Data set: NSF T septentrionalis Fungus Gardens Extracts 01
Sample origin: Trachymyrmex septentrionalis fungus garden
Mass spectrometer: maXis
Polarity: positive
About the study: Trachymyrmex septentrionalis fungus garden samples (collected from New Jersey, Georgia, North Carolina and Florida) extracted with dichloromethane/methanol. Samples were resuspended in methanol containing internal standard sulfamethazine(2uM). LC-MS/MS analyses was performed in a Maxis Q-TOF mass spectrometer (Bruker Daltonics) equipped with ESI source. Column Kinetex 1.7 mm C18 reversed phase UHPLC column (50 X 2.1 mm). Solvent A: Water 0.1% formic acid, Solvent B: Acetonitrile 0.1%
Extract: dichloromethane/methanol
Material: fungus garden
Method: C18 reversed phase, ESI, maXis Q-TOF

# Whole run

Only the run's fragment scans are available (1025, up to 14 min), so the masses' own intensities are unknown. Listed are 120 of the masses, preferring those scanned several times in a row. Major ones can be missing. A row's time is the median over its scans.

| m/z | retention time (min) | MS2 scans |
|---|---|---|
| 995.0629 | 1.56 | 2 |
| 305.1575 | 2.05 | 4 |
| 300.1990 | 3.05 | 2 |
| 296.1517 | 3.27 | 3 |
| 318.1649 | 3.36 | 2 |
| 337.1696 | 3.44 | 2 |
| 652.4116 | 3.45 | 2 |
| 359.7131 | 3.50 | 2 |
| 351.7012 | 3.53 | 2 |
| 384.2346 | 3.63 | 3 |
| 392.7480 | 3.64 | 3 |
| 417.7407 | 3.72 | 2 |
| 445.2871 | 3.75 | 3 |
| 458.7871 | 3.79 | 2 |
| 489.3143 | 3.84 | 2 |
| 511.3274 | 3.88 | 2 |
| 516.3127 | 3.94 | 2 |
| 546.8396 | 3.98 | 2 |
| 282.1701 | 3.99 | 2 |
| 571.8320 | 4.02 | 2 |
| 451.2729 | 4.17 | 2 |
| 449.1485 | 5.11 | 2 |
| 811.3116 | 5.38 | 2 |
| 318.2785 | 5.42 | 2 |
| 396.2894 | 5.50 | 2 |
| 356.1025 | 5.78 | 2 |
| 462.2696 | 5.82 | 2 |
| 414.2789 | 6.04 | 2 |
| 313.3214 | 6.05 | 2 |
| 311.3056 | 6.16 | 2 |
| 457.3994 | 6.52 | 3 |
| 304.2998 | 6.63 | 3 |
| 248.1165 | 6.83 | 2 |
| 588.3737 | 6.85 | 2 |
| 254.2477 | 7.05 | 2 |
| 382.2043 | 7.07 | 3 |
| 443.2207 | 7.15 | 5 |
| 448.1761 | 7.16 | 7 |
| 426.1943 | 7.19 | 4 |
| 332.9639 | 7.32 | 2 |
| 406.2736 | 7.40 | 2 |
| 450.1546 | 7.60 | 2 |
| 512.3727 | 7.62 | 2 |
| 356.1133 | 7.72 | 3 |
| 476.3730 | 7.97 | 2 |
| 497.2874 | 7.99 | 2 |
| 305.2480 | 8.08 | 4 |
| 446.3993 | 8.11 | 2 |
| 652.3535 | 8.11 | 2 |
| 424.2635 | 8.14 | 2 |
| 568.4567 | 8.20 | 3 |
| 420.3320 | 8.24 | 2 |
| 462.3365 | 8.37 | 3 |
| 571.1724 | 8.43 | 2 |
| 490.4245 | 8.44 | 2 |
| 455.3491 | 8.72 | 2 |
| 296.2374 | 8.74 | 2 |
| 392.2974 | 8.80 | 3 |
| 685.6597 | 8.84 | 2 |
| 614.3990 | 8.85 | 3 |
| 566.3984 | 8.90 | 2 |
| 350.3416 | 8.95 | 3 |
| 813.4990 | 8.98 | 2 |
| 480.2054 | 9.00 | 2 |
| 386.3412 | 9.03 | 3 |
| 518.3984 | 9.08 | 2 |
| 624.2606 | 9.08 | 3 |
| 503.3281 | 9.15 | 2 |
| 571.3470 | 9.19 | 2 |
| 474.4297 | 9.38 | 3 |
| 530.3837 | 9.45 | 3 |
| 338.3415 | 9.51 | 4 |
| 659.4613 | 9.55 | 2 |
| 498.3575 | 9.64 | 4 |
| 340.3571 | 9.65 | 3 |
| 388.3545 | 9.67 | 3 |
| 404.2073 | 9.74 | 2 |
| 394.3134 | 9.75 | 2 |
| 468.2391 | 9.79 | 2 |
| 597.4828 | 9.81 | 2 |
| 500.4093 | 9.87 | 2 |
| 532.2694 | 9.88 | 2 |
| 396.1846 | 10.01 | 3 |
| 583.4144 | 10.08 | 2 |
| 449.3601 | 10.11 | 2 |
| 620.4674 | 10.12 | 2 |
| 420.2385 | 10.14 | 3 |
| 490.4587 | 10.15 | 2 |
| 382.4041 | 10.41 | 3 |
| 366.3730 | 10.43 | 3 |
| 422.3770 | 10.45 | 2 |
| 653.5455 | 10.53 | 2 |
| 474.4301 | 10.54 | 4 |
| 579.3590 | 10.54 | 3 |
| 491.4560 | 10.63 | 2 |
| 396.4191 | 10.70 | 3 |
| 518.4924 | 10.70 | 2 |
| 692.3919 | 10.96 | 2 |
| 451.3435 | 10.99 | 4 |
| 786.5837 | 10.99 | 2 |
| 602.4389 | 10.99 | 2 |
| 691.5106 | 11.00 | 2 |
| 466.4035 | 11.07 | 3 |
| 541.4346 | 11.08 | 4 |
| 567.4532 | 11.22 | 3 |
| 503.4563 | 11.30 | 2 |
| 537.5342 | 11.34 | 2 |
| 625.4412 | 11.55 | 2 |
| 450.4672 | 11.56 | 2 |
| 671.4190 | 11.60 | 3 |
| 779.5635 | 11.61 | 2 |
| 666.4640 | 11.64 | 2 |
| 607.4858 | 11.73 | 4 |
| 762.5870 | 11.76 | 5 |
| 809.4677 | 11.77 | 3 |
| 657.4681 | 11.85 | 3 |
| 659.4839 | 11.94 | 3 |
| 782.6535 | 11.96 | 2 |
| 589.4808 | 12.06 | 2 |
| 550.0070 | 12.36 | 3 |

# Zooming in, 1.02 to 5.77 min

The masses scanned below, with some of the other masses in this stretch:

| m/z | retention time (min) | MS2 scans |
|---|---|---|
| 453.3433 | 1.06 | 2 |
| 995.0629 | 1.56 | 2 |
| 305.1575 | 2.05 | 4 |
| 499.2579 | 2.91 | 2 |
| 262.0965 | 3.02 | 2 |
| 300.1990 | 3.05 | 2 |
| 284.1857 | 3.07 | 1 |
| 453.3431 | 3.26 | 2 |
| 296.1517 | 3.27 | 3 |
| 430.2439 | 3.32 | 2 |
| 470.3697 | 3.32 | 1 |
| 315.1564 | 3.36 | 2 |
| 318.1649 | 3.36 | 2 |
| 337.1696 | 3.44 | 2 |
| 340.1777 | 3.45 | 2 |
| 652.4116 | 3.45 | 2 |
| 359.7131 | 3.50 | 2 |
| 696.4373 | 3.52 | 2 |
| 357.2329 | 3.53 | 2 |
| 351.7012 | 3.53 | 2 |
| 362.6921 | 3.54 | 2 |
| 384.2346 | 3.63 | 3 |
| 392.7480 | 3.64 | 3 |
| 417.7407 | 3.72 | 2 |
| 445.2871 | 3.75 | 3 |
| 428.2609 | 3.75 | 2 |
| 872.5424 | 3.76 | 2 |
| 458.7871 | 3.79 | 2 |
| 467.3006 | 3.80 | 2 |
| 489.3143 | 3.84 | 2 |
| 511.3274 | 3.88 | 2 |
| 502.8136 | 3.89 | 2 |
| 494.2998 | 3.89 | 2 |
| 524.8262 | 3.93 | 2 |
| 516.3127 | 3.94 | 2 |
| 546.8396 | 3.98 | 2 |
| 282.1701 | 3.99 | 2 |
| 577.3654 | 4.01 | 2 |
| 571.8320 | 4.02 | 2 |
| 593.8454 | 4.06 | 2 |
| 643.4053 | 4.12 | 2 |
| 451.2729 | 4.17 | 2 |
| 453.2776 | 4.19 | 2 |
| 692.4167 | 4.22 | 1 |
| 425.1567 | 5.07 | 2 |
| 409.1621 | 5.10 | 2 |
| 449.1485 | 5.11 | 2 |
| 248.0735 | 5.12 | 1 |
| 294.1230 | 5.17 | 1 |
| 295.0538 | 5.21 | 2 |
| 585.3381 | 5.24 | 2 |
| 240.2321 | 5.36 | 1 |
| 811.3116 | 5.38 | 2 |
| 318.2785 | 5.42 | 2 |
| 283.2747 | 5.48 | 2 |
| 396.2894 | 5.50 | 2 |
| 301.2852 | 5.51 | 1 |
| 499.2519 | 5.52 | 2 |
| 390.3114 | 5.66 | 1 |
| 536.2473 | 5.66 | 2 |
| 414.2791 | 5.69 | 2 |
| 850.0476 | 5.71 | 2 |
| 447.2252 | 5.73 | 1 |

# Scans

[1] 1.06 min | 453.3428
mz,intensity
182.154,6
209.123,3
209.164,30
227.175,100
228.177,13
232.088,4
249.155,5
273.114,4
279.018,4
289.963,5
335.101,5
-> Ion formula probably C24H45N4O4+. (p = 0.74).
Annotated peaks:
182.154 C11H20NO+
209.164 C12H21N2O+
227.175 C12H23N2O2+
249.155 C9H21N4O4+

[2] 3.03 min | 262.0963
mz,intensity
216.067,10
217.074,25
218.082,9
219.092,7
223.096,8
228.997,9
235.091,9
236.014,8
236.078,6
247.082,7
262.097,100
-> Ion formula probably C16H12N3O+. A better scan would help confirm this.

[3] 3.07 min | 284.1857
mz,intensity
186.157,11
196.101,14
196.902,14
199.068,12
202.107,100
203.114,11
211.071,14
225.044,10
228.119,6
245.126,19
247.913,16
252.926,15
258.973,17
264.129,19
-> Ion formula probably C15H26NO4+. Much of the strong signal is not assigned to this ion.

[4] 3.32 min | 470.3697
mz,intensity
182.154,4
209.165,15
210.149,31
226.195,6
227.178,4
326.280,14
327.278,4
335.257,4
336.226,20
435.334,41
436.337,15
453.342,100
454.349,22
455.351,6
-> Likely formula C24H44N4O4 ([M+NH4]+, ion C24H48N5O4+). (p = 0.89).
Ranked candidates for C24H44N4O4 [M+NH4]+:
O=C1CCCCC(=O)NCCCCCCNC(=O)CCCCC(=O)NCCCCCCN1: 0.45
O=C1CCCCCNC(=O)CCCCCNC(=O)CCCCCNC(=O)CCCCCN1: 0.05
other: 0.50
Annotated peaks:
182.154 C11H20NO+
209.165 C12H21N2O+
210.149 C12H20NO2+
326.280 C18H36N3O2+
327.278 C22H35N2+
435.334 C24H43N4O3+ (loss of H2O + NH3)
453.342 C24H45N4O4+ (loss of NH3)
454.349 C24H46N4O4+•

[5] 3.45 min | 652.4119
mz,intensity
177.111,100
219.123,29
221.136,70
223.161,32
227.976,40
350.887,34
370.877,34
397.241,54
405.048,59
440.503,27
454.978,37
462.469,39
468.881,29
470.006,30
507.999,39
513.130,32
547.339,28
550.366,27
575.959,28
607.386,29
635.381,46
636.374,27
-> Ion formula probably C28H62NO15+. Much of the strong signal is not assigned to this ion.

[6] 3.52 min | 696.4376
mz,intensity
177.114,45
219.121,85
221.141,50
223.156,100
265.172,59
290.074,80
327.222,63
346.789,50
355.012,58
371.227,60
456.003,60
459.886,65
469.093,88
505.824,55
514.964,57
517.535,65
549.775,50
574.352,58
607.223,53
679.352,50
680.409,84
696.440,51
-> Ion formula probably C30H66NO16+. A better scan would help confirm this. Much of the strong signal is not assigned to this ion.

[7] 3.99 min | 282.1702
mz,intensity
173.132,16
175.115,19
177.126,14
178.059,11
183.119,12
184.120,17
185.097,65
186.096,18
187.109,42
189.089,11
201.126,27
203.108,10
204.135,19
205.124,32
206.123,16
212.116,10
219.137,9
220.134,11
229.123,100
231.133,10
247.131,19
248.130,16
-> Composition C15H24NO4+; not identified further. A better scan would help confirm this.

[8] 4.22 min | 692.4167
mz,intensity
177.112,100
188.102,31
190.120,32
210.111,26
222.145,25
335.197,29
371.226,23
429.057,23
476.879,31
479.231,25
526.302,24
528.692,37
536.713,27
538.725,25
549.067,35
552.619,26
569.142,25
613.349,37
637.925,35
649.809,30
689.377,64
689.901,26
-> Ion formula probably C42H54N5O4+.

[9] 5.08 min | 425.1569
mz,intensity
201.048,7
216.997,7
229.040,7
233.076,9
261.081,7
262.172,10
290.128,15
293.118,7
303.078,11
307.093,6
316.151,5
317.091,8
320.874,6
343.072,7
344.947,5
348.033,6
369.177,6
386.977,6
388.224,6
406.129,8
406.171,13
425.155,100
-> Ion formula probably C22H26NaO7+. A better scan would help confirm this.

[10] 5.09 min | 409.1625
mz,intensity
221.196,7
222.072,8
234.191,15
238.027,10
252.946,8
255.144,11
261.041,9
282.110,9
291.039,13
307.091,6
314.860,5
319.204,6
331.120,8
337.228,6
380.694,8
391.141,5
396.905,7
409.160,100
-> Ion formula probably C22H26NaO6+. This ion alone may not settle the call.

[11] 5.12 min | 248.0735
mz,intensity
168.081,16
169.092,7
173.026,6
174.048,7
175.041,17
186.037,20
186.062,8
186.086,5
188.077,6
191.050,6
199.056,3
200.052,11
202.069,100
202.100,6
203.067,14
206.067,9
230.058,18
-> Likely formula C13H13NO2S ([M+H]+, ion C13H14NO2S+). (p = 0.78).
Ranked candidates for C13H13NO2S [M+H]+:
2-(4-methylquinolin-2-yl)sulfanylpropanoic acid, Cc1cc(SC(C)C(=O)O)nc2ccccc12: 0.07
4-(1,3-benzothiazol-2-yl)-4-hydroxycyclohexan-1-one, O=C1CCC(O)(c2nc3ccccc3s2)CC1: 0.04
other: 0.89
Annotated peaks:
168.081 C12H10N+ (loss of CH4O2S)
186.037 C11H8NS+ (loss of C2H6O2)
200.052 C12H10NS+ (loss of CH4O2)
202.069 C12H12NS+ (loss of CH2O2)

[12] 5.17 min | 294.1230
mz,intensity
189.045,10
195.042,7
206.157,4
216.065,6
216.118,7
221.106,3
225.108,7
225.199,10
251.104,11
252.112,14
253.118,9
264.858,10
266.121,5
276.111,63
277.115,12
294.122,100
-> Ion formula probably C17H16N3O2+.

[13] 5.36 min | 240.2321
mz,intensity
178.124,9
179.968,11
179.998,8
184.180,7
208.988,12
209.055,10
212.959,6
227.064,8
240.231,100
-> Ion formula probably C15H30NO+. A better scan would help confirm this.

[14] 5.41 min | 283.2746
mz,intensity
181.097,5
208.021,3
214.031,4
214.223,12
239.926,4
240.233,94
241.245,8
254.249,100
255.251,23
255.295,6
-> Ion formula probably C17H35N2O+. A better scan would help confirm this.

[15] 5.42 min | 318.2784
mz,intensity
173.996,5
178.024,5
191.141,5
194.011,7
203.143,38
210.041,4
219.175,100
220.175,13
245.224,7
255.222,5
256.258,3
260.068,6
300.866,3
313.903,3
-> Composition C21H36NO+; not identified further. A better scan would help confirm this. (p = 0.96).
Annotated peaks:
203.143 C14H19O+
219.175 C15H23O+ (loss of C6H13N)

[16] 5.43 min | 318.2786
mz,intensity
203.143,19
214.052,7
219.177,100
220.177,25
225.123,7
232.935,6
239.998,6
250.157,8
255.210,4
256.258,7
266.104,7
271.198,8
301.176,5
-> Composition C21H36NO+; not identified further. A better scan would help confirm this. Much of the strong signal is not assigned to this ion.

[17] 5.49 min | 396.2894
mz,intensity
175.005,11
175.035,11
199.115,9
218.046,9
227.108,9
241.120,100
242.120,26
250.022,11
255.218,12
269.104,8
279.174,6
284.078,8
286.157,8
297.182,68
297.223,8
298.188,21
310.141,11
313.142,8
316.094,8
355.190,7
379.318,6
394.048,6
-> Composition C26H38NO2+; not identified further. A better scan would help confirm this.

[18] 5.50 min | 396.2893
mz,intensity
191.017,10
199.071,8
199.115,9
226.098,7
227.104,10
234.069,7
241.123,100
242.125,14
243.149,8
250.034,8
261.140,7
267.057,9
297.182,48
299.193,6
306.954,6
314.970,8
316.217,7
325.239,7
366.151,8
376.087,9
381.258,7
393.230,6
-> Ion formula probably C26H38NO2+. (p = 0.81).
Annotated peaks:
241.123 C16H17O2+

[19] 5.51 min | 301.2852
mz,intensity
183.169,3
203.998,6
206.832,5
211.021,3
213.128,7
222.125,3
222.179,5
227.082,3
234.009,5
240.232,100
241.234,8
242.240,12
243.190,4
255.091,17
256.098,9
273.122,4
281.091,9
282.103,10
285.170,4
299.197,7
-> Ion formula probably C17H37N2O2+. (p = 0.59).
Ranked candidates for C17H36N2O2 [M+H]+:
lauramidopropyl dimethylamine oxide, CCCCCCCCCCCC(=O)NCCC[N+](C)(C)[O-]: 0.38
other: 0.62
Annotated peaks:
240.232 C15H30NO+ (loss of C2H7NO)

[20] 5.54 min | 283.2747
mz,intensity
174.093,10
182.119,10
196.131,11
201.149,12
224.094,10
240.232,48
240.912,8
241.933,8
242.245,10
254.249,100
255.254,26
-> Ion formula probably C17H35N2O+. A better scan would help confirm this.

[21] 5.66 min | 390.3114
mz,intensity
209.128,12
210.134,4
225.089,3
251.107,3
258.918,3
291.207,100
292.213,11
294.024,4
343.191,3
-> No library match. Tentative formulas, best first: C23H40N3O2+ 0.17.

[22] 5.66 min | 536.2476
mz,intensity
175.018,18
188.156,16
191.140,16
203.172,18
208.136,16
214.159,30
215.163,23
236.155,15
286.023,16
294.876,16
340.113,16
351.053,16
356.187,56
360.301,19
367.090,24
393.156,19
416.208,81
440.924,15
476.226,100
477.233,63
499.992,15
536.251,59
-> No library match. No formula scored well. Precursor loses C2H4O2 to 476.226.

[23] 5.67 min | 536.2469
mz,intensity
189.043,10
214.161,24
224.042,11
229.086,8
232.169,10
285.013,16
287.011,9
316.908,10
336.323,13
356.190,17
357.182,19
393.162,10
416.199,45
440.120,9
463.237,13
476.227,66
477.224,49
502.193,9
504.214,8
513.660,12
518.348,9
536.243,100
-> Ion formula probably C25H39NNaO10+. A better scan would help confirm this.

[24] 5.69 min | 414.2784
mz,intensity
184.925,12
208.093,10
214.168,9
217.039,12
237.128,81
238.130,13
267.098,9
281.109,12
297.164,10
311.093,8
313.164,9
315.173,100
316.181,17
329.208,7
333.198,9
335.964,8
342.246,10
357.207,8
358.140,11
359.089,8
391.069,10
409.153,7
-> Ion formula probably C29H36NO+.

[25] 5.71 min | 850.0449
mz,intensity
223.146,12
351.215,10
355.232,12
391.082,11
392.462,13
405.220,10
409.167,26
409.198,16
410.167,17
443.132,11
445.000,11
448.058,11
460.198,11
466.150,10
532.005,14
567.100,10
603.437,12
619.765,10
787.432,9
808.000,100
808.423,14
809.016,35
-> Ion formula probably C36H25KN7O10S3+. (p = 0.53).
Annotated peaks:
808.000 C33H19KN7O10S3+ (loss of C3H6)
809.016 C34H22KN6O10S3+ (loss of C2H3N)

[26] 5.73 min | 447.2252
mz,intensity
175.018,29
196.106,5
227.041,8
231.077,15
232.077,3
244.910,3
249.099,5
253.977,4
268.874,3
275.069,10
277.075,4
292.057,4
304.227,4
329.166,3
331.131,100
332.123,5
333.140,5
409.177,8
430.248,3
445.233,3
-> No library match. No formula scored well.

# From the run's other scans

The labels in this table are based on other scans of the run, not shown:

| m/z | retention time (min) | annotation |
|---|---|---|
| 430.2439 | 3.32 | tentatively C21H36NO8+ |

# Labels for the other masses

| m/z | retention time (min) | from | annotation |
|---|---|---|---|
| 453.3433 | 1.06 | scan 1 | tentatively C24H45N4O4+ |
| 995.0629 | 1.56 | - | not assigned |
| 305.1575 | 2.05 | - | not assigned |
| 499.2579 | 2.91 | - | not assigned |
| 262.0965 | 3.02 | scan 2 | tentatively C16H12N3O+ |
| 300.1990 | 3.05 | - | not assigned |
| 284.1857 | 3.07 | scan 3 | tentatively C15H26NO4+ (the spectrum may be mixed) |
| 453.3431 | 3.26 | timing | probably [M+H]+ of the molecule that gives 470.3697 (C24H44N4O4) |
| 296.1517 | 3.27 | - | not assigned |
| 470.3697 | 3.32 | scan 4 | probably C24H44N4O4 [M+NH4]+ |
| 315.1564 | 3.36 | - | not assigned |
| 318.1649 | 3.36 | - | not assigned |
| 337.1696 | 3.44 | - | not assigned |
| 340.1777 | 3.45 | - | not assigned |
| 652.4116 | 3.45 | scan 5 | tentatively C28H62NO15+ (the spectrum may be mixed) |
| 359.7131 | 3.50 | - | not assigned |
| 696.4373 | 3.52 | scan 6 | tentatively C30H66NO16+ (the spectrum may be mixed) |
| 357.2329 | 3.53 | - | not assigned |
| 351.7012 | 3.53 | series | likely an ethoxylated polymer, one of a series with steps of C2H4O |
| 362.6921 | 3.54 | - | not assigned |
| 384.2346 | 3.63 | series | likely an ethoxylated polymer, one of a series with steps of C2H4O |
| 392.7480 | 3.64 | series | likely an ethoxylated polymer, one of a series with steps of C2H4O |
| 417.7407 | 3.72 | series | likely an ethoxylated polymer, one of a series with steps of C2H4O |
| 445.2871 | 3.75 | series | likely an ethoxylated polymer, one of a series with steps of C2H4O |
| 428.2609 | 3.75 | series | likely an ethoxylated polymer, one of a series with steps of C2H4O |
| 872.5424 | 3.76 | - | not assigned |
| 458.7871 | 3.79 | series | likely an ethoxylated polymer, one of a series with steps of C2H4O |
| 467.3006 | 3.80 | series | likely an ethoxylated polymer, one of a series with steps of C2H4O |
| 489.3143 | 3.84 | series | likely an ethoxylated polymer, one of a series with steps of C2H4O |
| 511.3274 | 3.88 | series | likely an ethoxylated polymer, one of a series with steps of C2H4O |
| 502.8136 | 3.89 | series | likely an ethoxylated polymer, one of a series with steps of C2H4O |
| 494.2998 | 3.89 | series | likely an ethoxylated polymer, one of a series with steps of C2H4O |
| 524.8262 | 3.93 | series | likely an ethoxylated polymer, one of a series with steps of C2H4O |
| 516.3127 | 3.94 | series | likely an ethoxylated polymer, one of a series with steps of C2H4O |
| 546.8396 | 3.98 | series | likely an ethoxylated polymer, one of a series with steps of C2H4O |
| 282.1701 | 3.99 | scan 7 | probably C15H24NO4+ |
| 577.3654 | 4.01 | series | likely an ethoxylated polymer, one of a series with steps of C2H4O |
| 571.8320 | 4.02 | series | likely an ethoxylated polymer, one of a series with steps of C2H4O |
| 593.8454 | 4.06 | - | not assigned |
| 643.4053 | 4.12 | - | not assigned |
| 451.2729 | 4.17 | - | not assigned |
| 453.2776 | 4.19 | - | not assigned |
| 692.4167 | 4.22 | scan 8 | tentatively C42H54N5O4+ |
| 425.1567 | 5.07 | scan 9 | tentatively C22H26NaO7+ |
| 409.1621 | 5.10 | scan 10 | tentatively C22H26NaO6+ |
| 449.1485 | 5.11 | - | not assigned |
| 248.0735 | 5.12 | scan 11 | probably C13H13NO2S [M+H]+ |
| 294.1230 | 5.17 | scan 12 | tentatively C17H16N3O2+ |
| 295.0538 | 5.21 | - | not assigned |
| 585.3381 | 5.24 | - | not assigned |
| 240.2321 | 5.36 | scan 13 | tentatively C15H30NO+ |
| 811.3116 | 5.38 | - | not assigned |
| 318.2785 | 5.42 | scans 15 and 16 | probably C21H36NO+ |
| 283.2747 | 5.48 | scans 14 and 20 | tentatively C17H35N2O+ |
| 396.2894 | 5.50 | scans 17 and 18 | probably C26H38NO2+ |
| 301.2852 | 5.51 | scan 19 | tentatively C17H37N2O2+ |
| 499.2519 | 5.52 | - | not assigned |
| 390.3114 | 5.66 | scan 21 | not assigned |
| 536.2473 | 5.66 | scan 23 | tentatively C25H39NNaO10+ |
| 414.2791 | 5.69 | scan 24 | tentatively C29H36NO+ |
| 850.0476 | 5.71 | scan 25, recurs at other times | tentatively C36H25KN7O10S3+ (perhaps background, or a peak's tail) |
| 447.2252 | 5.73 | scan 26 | not assigned |

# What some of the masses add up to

- At 3.32 min, 2 masses probably come from one molecule, C24H44N4O4: 470.3697 [M+NH4]+ and 453.3431 [M+H]+.